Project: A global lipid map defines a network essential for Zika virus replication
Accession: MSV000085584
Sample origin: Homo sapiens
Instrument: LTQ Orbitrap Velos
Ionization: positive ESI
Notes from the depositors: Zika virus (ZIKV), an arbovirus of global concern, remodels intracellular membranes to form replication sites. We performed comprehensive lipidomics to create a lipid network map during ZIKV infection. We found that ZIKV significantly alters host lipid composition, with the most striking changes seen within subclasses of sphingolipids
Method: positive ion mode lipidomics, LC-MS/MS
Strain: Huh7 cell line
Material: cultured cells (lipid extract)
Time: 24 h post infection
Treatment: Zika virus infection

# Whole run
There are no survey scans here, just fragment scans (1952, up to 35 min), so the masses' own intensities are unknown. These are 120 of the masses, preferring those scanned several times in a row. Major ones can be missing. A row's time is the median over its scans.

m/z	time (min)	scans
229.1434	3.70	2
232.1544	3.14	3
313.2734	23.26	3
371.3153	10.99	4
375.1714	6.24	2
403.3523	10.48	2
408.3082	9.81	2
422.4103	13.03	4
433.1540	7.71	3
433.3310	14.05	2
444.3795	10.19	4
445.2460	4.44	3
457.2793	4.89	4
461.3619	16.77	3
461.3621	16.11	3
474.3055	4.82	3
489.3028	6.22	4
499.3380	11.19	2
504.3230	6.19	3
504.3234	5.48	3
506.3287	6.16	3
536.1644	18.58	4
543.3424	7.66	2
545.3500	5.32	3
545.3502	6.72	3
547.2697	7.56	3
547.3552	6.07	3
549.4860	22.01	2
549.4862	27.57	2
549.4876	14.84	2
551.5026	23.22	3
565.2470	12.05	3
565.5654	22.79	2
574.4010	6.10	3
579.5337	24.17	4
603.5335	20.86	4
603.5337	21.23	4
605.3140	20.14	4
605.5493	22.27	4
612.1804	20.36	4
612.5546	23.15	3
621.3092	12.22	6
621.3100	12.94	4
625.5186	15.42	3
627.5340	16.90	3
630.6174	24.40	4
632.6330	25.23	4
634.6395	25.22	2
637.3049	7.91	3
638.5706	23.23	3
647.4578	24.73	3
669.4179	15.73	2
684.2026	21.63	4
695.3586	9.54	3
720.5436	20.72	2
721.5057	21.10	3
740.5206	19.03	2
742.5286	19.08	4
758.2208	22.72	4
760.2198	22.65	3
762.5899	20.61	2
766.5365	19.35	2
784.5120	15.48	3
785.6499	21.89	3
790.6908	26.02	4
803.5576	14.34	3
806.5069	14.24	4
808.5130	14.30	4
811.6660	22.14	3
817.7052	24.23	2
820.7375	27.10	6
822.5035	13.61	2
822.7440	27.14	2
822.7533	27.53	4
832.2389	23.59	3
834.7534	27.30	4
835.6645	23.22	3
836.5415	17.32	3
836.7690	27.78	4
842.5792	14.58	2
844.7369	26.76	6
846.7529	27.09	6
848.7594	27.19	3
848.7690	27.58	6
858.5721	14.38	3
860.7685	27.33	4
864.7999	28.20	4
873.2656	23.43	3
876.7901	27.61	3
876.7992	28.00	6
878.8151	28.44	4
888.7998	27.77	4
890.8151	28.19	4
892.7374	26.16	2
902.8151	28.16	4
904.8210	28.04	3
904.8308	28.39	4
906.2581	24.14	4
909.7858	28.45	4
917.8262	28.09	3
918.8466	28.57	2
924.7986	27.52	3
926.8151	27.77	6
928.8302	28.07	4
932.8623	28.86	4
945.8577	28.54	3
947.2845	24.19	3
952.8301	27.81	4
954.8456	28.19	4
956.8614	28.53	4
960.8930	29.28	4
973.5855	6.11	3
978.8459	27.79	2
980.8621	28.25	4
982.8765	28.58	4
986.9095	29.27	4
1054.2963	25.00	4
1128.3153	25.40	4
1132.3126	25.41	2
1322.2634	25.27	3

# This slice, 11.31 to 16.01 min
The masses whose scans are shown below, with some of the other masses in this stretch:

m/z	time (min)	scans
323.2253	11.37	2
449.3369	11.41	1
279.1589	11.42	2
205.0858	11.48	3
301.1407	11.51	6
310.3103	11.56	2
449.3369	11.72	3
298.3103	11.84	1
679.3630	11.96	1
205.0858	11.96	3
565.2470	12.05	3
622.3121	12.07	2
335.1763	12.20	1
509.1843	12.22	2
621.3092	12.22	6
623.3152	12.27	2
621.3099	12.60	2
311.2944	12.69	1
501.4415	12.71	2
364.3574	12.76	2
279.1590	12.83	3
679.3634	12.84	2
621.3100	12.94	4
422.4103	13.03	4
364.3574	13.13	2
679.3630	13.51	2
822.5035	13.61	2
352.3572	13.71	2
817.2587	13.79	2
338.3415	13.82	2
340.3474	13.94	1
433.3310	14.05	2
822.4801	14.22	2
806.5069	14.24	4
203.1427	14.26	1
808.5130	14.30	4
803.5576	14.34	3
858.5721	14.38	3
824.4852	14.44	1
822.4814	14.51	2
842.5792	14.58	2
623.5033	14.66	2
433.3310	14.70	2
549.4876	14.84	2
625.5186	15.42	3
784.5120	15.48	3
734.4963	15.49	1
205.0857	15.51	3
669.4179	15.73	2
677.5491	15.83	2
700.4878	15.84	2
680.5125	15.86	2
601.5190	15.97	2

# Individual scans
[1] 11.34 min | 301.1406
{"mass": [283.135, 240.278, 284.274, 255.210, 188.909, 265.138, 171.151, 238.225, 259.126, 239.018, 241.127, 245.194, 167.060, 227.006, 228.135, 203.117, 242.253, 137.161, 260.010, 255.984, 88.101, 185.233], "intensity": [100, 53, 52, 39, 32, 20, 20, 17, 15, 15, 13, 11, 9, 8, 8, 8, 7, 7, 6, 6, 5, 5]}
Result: Composition C16H22NaO4+; not identified further. This ion alone may not settle the call.

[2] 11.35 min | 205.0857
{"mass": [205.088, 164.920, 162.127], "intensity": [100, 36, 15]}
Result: Likely inorganic or metal-containing ion. A better scan would help confirm this. (p = 0.78)

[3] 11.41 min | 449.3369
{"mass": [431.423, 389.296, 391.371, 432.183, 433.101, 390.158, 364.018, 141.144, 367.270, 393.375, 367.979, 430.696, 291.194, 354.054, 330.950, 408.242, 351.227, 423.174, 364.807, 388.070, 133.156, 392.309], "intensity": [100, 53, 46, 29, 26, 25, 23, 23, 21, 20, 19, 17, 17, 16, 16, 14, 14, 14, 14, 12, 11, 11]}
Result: Tentative composition C26H45N2O4+. A better scan would help confirm this. Some main peaks are unassigned, so the spectrum may be mixed.

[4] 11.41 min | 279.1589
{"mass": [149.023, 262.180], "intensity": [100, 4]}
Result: Likely formula C16H22O4 ([M+H]+, ion C16H23O4+). (p = 0.99).
Peak assignments:
149.023 C8H5O3+ (loss of C8H18O)

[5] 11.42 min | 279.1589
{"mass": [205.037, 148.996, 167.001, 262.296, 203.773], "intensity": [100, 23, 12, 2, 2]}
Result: Composition C16H23O4+; not identified further. A better scan would help confirm this. Some main peaks are unassigned, so the spectrum may be mixed.

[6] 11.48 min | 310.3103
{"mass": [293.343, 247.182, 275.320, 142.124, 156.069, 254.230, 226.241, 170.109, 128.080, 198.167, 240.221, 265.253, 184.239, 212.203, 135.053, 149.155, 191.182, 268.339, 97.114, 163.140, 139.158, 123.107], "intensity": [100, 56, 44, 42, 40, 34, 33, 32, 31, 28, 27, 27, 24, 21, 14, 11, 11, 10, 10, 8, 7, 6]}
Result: Tentative composition C20H40NO+. A better scan would help confirm this.

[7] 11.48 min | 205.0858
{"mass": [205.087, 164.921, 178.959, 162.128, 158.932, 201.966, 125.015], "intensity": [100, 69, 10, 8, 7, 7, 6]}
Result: Likely inorganic or metal-containing ion. A better scan would help confirm this. (p = 0.78)

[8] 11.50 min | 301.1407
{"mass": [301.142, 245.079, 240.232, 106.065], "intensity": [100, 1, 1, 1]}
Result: Tentative composition C16H22NaO4+.

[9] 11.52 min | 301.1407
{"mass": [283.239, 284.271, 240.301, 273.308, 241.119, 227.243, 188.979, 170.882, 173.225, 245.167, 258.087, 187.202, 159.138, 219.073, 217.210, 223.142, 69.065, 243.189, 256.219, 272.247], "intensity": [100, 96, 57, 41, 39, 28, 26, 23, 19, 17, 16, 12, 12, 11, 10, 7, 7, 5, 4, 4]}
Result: Composition C16H22NaO4+; not identified further. A better scan would help confirm this.

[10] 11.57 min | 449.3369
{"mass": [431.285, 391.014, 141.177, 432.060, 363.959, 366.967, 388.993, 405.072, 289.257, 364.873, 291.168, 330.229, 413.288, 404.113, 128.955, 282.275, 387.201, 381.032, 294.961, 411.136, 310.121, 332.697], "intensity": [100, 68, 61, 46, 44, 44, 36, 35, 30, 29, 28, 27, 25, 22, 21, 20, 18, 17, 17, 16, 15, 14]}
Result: Tentative composition C26H45N2O4+. A better scan would help confirm this. Some main peaks are unassigned, so the spectrum may be mixed.

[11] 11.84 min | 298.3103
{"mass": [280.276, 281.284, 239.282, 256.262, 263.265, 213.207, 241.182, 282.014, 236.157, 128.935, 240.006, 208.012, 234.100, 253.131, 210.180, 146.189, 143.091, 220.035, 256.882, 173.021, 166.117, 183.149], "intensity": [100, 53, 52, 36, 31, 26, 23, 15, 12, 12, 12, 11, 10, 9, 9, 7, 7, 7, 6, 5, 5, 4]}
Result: Composition C19H40NO+; not identified further.

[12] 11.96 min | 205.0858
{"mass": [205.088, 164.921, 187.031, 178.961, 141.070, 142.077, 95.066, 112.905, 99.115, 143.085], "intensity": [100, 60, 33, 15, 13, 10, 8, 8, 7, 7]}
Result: Likely inorganic or metal-containing ion. A better scan would help confirm this. (p = 0.78)

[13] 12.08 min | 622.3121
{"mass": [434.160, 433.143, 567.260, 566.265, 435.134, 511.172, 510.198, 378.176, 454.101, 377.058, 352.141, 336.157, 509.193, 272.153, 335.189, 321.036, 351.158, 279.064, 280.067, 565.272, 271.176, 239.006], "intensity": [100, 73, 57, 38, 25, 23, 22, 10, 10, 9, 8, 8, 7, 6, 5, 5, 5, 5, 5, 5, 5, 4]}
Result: Tentative composition C33H51O7P2+. The selected precursor is its M+1 isotope peak.

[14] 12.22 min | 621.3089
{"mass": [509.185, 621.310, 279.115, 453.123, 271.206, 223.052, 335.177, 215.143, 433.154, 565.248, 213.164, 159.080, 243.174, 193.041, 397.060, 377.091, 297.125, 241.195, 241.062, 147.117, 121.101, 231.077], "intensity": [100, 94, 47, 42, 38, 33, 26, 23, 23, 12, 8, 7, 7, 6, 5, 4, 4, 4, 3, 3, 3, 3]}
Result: Likely formula C33H50O7P2 ([M+H]+, ion C33H51O7P2+). (p = 0.96).
Peak assignments:
159.080 C11H11O+
213.164 C16H21+
215.143 C15H19O+
223.052 C11H12O3P+
243.174 C17H23O+
271.206 C19H27O+
279.115 C15H20O3P+
297.125 C15H22O4P+
335.177 C19H28O3P+
377.091 C15H23O7P2+
397.060 C17H19O7P2+
433.154 C19H31O7P2+ (loss of C14H20)
453.123 C21H27O7P2+ (loss of C12H24)
509.185 C25H35O7P2+ (loss of C8H16)
565.248 C29H43O7P2+ (loss of C4H8)
621.310 C33H51O7P2+ precursor

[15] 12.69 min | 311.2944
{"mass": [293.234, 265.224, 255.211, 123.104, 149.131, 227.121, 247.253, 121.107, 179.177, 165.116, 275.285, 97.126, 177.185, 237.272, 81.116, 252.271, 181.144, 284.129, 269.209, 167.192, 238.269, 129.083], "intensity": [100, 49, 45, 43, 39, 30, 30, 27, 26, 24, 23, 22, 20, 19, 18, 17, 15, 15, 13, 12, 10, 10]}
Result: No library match. Formula: undetermined.

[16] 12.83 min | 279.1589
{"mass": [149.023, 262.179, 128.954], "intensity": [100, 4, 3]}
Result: Likely formula C16H22O4 ([M+H]+, ion C16H23O4+). (p = 0.98).
Peak assignments:
149.023 C8H5O3+ (loss of C8H18O)

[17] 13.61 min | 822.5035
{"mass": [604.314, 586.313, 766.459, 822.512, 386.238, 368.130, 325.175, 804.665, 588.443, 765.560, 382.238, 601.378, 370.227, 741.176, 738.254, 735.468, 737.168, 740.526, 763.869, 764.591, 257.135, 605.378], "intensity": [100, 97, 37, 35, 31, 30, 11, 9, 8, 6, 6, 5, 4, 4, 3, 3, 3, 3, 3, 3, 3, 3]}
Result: Likely formula C48H69N3O7 ([M+Na]+, ion C48H69N3NaO7+). A better scan would help confirm this. (p = 0.83).
Peak assignments:
382.238 C24H32NO3+
586.313 C34H45NNaO6+
601.378 C39H50N2NaO2+
604.314 C36H43N3NaO4+
822.512 C48H69N3NaO7+ precursor
Ranked candidates for C48H69N3O7 [M+Na]+:
CC(C)(C)c1cc(Cn2c(=O)n(Cc3cc(C(C)(C)C)c(O)c(C(C)(C)C)c3)c(=O)n(Cc3cc(C(C)(C)C)c(O)c(C(C)(C)CO)c3)c2=O)cc(C(C)(C)C)c1O (in silico): 0.05
CC(C)(C)c1cc(Cn2c(=O)n(Cc3cc(C(C)(C)C)c(O)c(C(C)(C)C)c3)c(=O)n(C(O)c3cc(C(C)(C)C)c(O)c(C(C)(C)C)c3)c2=O)cc(C(C)(C)C)c1O (in silico): 0.03
CC(C)(C)c1cc(Cn2c(=O)n(Cc3cc(C(C)(C)C)c(O)c(C(C)(C)C)c3)c(=O)n(Cc3cc(C(C)(C)C)c(O)c(C(C)(C)C)c3O)c2=O)cc(C(C)(C)C)c1O (in silico): 0.03
not listed: 0.89

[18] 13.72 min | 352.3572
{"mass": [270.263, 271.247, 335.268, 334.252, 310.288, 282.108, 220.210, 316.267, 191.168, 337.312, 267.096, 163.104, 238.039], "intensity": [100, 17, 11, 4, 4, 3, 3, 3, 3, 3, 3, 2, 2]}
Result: Composition C23H46NO+; not identified further. A better scan would help confirm this. Some main peaks are unassigned, so the spectrum may be mixed.

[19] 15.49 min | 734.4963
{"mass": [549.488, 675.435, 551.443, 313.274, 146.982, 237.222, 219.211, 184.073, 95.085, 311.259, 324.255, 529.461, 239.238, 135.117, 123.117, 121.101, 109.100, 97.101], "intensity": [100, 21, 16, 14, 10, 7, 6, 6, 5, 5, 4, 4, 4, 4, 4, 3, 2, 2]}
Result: Composition C38H73NO10P+; not identified further. (p = 1.00). Class: Glycerophospholipids.
Peak assignments:
95.085 C7H11+
184.073 C5H15NO4P+
219.211 C16H27+
237.222 C16H29O+
239.238 C16H31O+
313.274 C19H37O3+
529.461 C35H61O3+
549.488 C35H65O4+ (loss of C3H8NO6P)
551.443 C30H64O6P+ (loss of C8H9NO4)

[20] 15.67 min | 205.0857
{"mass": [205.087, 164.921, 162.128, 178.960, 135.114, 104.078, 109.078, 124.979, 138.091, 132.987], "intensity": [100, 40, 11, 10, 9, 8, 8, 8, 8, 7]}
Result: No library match. Formula: undetermined.

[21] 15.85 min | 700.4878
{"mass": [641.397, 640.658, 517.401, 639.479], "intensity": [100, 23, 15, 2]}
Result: Composition C36H72NNaO8P+; not identified further. A better scan would help confirm this.

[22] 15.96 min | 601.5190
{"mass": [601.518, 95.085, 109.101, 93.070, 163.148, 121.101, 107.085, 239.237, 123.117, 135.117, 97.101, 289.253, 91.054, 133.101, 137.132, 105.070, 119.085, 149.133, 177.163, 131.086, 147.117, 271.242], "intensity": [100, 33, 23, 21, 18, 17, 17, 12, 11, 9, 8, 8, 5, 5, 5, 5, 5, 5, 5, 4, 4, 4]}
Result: Likely formula C39H70O5 ([M+H-H2O]+, ion C39H69O4+). (p = 0.96).
Peak assignments:
91.054 C7H7+
93.070 C7H9+
95.085 C7H11+
97.101 C7H13+
105.070 C8H9+
107.085 C8H11+
109.101 C8H13+
119.085 C9H11+
121.101 C9H13+
123.117 C9H15+
131.086 C10H11+
133.101 C10H13+
135.117 C10H15+
137.132 C10H17+
147.117 C11H15+
149.133 C11H17+
163.148 C12H19+
177.163 C13H21+
239.237 C16H31O+
271.242 C20H31+
289.253 C20H33O+
601.518 C39H69O4+ precursor

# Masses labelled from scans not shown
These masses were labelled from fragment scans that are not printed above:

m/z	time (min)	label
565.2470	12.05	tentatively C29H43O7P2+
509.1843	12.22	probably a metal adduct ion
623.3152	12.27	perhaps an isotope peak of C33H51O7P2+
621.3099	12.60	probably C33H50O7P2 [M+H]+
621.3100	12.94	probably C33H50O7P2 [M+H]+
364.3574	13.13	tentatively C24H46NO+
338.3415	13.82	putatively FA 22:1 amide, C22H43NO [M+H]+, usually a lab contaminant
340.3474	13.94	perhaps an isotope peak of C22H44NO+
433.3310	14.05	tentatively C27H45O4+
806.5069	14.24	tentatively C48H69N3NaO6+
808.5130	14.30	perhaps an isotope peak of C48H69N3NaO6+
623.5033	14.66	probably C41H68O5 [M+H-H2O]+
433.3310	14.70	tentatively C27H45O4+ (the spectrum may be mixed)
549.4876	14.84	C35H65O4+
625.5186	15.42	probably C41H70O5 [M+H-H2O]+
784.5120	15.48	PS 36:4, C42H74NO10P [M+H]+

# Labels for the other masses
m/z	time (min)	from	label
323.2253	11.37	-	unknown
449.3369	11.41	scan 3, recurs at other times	tentatively C26H45N2O4+ (the spectrum may be mixed) (perhaps background, or a peak's tail)
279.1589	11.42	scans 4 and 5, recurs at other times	probably C16H22O4 [M+H]+ (perhaps background, or a peak's tail)
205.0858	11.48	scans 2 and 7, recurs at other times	probably an inorganic or metal-containing ion (perhaps background, or a peak's tail)
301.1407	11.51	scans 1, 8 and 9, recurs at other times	probably C16H22NaO4+ (perhaps background, or a peak's tail)
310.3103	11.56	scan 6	tentatively C20H40NO+
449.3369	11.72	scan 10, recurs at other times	tentatively C26H45N2O4+ (the spectrum may be mixed) (perhaps background, or a peak's tail)
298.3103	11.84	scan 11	probably C19H40NO+
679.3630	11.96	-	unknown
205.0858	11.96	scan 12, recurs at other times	probably an inorganic or metal-containing ion (perhaps background, or a peak's tail)
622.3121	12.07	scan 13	perhaps an isotope peak of C33H51O7P2+
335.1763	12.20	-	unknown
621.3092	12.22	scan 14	probably C33H50O7P2 [M+H]+
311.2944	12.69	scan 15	unknown
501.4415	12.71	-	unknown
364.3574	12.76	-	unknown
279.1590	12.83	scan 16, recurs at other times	probably C16H22O4 [M+H]+ (perhaps background, or a peak's tail)
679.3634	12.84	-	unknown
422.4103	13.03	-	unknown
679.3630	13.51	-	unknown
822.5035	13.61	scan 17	probably C48H69N3O7 [M+Na]+
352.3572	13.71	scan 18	probably C23H46NO+ (the spectrum may be mixed)
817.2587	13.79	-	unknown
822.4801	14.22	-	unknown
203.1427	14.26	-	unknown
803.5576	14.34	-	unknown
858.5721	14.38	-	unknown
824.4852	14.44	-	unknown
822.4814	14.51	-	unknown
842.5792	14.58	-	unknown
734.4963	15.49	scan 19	C38H73NO10P+
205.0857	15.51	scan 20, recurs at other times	unknown (perhaps background, or a peak's tail)
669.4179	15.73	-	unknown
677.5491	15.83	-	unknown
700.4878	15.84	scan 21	probably C36H72NNaO8P+
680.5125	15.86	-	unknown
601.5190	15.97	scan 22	probably C39H70O5 [M+H-H2O]+